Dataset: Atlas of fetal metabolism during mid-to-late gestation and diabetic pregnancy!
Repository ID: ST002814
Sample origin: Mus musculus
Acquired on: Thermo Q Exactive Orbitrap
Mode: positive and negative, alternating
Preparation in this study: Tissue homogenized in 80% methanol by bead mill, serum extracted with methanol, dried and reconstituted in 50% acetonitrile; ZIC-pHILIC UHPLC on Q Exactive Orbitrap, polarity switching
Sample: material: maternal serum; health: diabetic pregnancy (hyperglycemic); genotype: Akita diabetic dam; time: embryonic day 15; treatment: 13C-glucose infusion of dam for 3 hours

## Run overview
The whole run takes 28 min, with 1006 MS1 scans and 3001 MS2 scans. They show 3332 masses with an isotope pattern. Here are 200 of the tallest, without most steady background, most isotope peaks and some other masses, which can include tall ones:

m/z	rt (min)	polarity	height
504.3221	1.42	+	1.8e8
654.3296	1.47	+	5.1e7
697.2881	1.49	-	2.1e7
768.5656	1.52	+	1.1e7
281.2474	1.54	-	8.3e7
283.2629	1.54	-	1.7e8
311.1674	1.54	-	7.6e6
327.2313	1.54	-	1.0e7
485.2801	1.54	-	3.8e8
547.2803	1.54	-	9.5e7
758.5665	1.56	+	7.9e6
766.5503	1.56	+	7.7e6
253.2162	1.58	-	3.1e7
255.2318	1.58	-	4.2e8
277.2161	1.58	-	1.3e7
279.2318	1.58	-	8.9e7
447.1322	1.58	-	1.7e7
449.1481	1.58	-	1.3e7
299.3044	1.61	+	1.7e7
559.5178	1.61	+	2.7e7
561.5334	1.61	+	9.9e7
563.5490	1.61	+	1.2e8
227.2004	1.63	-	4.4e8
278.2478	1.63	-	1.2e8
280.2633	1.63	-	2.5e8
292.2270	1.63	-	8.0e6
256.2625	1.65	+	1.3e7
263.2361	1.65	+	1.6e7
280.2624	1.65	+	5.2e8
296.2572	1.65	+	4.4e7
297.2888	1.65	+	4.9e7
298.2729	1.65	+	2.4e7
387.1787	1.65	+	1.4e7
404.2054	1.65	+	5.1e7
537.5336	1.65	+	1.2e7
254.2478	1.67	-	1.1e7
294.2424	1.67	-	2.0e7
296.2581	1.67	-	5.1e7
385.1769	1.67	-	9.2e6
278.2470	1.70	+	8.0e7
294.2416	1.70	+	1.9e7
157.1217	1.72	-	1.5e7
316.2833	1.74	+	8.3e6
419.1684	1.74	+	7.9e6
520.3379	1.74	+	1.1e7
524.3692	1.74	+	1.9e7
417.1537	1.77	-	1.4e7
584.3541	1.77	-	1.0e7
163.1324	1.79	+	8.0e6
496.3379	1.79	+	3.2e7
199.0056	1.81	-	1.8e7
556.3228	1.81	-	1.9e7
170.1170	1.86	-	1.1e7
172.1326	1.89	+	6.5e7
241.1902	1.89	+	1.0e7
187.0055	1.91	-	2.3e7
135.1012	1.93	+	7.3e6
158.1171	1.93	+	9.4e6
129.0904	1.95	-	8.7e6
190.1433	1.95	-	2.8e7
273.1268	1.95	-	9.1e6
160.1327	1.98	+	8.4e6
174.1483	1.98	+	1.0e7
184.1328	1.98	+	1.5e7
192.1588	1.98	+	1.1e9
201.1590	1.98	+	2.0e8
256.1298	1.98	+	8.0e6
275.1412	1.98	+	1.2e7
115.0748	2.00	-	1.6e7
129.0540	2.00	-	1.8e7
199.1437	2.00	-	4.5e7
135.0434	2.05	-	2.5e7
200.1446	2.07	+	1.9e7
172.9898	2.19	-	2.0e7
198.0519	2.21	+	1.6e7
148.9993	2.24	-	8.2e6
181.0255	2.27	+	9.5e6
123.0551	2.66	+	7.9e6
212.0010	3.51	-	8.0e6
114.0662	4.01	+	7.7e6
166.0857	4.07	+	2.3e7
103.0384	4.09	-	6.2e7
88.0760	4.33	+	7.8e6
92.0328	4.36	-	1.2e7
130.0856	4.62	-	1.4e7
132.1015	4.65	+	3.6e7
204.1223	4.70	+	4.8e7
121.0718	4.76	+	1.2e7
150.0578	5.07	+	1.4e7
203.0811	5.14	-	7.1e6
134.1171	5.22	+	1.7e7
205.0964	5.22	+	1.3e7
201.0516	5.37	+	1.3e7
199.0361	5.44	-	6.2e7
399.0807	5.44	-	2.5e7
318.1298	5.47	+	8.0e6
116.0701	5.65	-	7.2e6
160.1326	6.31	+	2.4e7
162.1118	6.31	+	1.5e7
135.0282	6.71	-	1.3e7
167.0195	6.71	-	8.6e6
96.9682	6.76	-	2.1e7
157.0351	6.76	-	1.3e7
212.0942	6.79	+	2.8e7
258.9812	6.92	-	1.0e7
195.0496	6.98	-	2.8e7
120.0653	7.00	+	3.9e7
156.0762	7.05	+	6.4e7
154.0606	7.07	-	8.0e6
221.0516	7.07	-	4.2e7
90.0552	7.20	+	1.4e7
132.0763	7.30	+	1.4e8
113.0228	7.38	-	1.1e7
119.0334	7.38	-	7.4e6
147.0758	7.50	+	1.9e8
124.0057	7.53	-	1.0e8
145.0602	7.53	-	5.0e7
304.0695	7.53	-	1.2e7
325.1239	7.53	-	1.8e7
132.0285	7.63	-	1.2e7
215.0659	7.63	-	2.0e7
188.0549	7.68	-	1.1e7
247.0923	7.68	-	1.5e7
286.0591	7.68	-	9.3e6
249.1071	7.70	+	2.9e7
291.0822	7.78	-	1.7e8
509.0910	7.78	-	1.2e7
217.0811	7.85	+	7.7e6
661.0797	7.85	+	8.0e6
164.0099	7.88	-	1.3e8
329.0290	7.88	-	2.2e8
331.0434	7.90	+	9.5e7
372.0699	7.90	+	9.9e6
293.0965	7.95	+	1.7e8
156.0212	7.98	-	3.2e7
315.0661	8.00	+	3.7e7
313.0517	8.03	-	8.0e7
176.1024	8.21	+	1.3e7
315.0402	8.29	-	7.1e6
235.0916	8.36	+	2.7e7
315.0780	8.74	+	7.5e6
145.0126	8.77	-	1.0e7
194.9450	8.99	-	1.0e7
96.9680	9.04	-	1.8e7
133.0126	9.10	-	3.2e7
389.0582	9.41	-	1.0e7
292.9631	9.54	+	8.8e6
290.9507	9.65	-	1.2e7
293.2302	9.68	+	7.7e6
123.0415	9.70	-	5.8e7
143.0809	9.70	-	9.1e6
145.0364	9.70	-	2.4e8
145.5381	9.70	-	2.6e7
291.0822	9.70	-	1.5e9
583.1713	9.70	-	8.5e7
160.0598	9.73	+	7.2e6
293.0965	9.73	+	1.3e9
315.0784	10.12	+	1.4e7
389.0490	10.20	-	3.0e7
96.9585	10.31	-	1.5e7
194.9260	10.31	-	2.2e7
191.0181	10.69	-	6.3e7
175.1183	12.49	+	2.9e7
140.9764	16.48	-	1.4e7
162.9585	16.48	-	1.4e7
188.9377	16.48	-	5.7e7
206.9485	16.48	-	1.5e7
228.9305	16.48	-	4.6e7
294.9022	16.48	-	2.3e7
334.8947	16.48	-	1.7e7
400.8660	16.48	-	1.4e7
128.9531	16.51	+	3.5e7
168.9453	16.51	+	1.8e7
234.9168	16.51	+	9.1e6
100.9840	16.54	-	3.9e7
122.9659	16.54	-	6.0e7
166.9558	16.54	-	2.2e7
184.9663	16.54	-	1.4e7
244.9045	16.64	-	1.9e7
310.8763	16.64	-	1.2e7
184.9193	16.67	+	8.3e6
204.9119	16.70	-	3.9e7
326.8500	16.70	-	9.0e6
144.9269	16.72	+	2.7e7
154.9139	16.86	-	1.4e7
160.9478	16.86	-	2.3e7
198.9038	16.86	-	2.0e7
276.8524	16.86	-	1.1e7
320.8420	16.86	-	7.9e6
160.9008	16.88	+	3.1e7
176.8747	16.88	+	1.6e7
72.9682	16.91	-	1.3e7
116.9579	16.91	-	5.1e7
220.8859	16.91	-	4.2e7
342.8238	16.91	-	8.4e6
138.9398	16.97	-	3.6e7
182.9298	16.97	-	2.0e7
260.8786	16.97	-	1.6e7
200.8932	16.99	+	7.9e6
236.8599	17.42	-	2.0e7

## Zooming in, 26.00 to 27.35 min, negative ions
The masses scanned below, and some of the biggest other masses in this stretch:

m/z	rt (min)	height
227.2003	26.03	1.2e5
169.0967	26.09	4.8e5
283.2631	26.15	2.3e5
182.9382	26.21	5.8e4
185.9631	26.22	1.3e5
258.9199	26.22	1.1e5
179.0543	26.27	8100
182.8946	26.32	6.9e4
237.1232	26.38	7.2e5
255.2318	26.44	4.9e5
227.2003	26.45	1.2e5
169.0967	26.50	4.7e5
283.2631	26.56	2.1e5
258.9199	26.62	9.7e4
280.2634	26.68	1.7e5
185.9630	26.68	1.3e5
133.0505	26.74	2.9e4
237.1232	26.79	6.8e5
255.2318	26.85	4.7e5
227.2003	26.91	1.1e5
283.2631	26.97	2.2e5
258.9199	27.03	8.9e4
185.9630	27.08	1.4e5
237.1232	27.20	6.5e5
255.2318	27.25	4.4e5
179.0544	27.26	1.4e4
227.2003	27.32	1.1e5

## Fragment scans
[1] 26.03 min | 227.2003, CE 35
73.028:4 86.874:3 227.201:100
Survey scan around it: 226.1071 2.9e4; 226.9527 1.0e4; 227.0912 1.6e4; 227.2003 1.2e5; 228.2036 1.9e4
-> Ion formula C14H27O2-; adduct and structure open. This scan alone may not settle the call.

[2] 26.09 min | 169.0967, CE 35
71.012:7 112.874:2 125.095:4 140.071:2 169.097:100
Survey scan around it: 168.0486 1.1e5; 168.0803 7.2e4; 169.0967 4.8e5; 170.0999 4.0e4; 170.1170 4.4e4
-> Ion formula C8H13N2O2-; adduct and structure open. This scan alone may not settle the call.

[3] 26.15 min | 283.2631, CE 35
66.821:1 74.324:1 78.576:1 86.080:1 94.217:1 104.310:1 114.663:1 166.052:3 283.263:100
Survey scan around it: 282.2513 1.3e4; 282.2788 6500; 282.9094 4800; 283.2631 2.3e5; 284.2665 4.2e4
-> Ion formula C18H35O2-; adduct and structure open. This scan alone may not settle the call.

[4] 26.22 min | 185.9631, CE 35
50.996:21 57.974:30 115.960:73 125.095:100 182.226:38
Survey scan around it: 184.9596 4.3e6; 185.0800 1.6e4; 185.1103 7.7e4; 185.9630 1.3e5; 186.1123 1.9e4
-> Likely inorganic or metal-containing ion. This scan alone may not settle the call. Confidence 0.78.

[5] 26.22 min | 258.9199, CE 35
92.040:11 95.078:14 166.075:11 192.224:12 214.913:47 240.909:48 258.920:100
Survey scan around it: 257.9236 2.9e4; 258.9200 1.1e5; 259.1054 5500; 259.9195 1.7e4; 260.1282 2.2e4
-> Likely inorganic or metal-containing ion. This scan alone may not settle the call. Confidence 0.78.

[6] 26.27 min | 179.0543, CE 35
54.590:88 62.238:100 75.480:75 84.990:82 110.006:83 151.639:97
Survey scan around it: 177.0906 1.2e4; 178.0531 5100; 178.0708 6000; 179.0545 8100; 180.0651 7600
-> Ion formula probably C6H11O6-. This ion alone may not settle the call. Some main peaks are unassigned, so the spectrum may be mixed.

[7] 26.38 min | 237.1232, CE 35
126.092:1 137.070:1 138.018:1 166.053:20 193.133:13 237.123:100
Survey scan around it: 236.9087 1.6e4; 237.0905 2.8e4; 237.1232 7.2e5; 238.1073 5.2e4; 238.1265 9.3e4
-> Precursor loses CO2 to 193.133. Ion formula probably C12H17N2O3-. This scan alone may not settle the call.

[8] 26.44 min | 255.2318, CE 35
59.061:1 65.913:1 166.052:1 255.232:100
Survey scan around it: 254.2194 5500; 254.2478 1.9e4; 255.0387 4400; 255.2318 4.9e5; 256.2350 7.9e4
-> Ion formula C16H31O2-; adduct and structure open.

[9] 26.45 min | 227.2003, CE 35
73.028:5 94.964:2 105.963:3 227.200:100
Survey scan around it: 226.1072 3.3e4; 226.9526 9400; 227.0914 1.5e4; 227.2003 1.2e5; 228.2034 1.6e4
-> Ion formula probably C14H27O2-.

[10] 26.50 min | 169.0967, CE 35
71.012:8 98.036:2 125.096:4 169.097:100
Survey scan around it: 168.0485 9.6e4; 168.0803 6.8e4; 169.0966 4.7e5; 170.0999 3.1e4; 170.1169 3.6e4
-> Ion formula C8H13N2O2-; adduct and structure open. This scan alone may not settle the call.

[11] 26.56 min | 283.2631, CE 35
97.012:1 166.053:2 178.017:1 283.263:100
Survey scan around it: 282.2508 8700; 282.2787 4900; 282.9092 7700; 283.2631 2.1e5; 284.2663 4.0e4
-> Ion formula C18H35O2-; adduct and structure open.

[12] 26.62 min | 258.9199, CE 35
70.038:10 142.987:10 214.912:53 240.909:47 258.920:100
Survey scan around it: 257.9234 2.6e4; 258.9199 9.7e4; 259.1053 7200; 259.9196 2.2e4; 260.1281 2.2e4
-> Likely inorganic or metal-containing ion. This scan alone may not settle the call. Confidence 0.78.

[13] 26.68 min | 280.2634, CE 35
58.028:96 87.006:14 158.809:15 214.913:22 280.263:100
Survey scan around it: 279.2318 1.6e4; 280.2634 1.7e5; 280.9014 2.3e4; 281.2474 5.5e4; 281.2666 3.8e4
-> Ion formula probably C18H34NO-. Some main peaks are unassigned, so the spectrum may be mixed.

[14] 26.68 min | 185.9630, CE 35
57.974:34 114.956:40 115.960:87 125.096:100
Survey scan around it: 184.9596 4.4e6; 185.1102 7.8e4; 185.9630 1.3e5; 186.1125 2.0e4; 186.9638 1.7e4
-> Likely inorganic or metal-containing ion. Confidence 0.80.

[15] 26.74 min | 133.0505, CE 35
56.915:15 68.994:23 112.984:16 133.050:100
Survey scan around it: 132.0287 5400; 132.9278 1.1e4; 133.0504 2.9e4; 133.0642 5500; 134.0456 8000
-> Ion formula probably C5H9O4-. The spectrum may be mixed.

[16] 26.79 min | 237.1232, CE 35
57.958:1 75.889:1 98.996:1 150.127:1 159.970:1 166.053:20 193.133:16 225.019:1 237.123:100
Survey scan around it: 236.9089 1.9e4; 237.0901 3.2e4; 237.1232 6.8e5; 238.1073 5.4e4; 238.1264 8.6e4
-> Precursor loses CO2 to 193.133. Ion formula probably C12H17N2O3-.

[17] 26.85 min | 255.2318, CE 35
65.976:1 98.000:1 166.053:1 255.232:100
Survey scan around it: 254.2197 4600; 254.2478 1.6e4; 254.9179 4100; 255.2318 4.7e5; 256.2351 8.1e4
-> Ion formula probably C16H31O2-.

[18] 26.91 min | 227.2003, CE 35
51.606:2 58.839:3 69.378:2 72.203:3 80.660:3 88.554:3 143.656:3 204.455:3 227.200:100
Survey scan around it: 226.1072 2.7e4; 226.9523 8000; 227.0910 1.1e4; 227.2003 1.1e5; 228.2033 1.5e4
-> Ion formula probably C14H27O2-. This scan alone may not settle the call.

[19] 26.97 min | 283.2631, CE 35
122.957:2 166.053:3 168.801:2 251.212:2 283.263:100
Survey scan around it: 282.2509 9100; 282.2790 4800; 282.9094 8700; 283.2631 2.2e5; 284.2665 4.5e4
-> Ion formula C18H35O2-; adduct and structure open.

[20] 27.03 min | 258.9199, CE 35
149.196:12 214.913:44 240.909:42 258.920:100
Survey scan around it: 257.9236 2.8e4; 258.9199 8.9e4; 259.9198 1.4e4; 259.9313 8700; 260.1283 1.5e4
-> Likely inorganic or metal-containing ion. This scan alone may not settle the call. Confidence 0.78.

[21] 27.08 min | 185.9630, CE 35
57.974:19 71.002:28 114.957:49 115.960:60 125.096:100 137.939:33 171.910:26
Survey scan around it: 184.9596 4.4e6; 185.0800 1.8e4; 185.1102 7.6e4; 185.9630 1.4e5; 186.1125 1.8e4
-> Likely inorganic or metal-containing ion. Confidence 0.80.

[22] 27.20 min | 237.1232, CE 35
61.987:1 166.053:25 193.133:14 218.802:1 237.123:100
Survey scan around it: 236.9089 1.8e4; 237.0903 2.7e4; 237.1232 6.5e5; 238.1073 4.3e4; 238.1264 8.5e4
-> Ion formula probably C12H17N2O3-. This scan alone may not settle the call.

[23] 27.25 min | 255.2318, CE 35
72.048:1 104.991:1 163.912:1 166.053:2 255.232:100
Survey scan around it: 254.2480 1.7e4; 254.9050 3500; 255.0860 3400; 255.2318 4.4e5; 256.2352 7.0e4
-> Ion formula C16H31O2-; adduct and structure open.

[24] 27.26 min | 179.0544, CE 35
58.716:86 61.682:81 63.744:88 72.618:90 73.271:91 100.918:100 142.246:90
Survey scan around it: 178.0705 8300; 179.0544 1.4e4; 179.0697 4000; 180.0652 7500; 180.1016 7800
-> Ion formula probably C6H11O6-. This ion alone may not settle the call. Some main peaks are unassigned, so the spectrum may be mixed.

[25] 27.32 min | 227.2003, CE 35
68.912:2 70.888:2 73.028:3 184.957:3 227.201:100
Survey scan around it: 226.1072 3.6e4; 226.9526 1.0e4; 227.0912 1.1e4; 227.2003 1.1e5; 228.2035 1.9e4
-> Ion formula probably C14H27O2-.

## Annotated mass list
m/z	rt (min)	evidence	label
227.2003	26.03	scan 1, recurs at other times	probably C14H27O2- (perhaps background, or a peak's tail)
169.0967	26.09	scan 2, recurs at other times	probably C8H13N2O2- (perhaps background, or a peak's tail)
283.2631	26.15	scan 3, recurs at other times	probably C18H35O2- (perhaps background, or a peak's tail)
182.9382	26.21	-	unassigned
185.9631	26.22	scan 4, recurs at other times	probably an inorganic or metal-containing ion (perhaps background, or a peak's tail)
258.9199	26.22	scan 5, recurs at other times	probably an inorganic or metal-containing ion (perhaps background, or a peak's tail)
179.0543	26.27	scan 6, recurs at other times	tentatively C6H11O6- (the spectrum may be mixed) (perhaps background, or a peak's tail)
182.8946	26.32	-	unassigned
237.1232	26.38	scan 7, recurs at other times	tentatively C12H17N2O3- (perhaps background, or a peak's tail)
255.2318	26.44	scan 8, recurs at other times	probably C16H31O2- (perhaps background, or a peak's tail)
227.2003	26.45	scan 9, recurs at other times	tentatively C14H27O2- (perhaps background, or a peak's tail)
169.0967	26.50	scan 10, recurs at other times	probably C8H13N2O2- (perhaps background, or a peak's tail)
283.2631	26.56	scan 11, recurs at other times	probably C18H35O2- (perhaps background, or a peak's tail)
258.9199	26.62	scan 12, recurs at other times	probably an inorganic or metal-containing ion (perhaps background, or a peak's tail)
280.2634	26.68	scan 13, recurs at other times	tentatively C18H34NO- (the spectrum may be mixed) (perhaps background, or a peak's tail)
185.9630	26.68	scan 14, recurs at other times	probably an inorganic or metal-containing ion (perhaps background, or a peak's tail)
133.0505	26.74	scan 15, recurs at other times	tentatively C5H9O4- (the spectrum may be mixed) (perhaps background, or a peak's tail)
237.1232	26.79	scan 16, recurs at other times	tentatively C12H17N2O3- (perhaps background, or a peak's tail)
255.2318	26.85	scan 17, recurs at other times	tentatively C16H31O2- (perhaps background, or a peak's tail)
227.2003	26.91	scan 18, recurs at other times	tentatively C14H27O2- (perhaps background, or a peak's tail)
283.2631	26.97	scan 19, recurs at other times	probably C18H35O2- (perhaps background, or a peak's tail)
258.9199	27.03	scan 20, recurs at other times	probably an inorganic or metal-containing ion (perhaps background, or a peak's tail)
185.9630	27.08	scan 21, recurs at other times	probably an inorganic or metal-containing ion (perhaps background, or a peak's tail)
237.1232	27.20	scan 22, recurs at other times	tentatively C12H17N2O3- (perhaps background, or a peak's tail)
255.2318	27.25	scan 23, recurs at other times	probably C16H31O2- (perhaps background, or a peak's tail)
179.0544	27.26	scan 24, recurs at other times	tentatively C6H11O6- (the spectrum may be mixed) (perhaps background, or a peak's tail)
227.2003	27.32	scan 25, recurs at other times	tentatively C14H27O2- (perhaps background, or a peak's tail)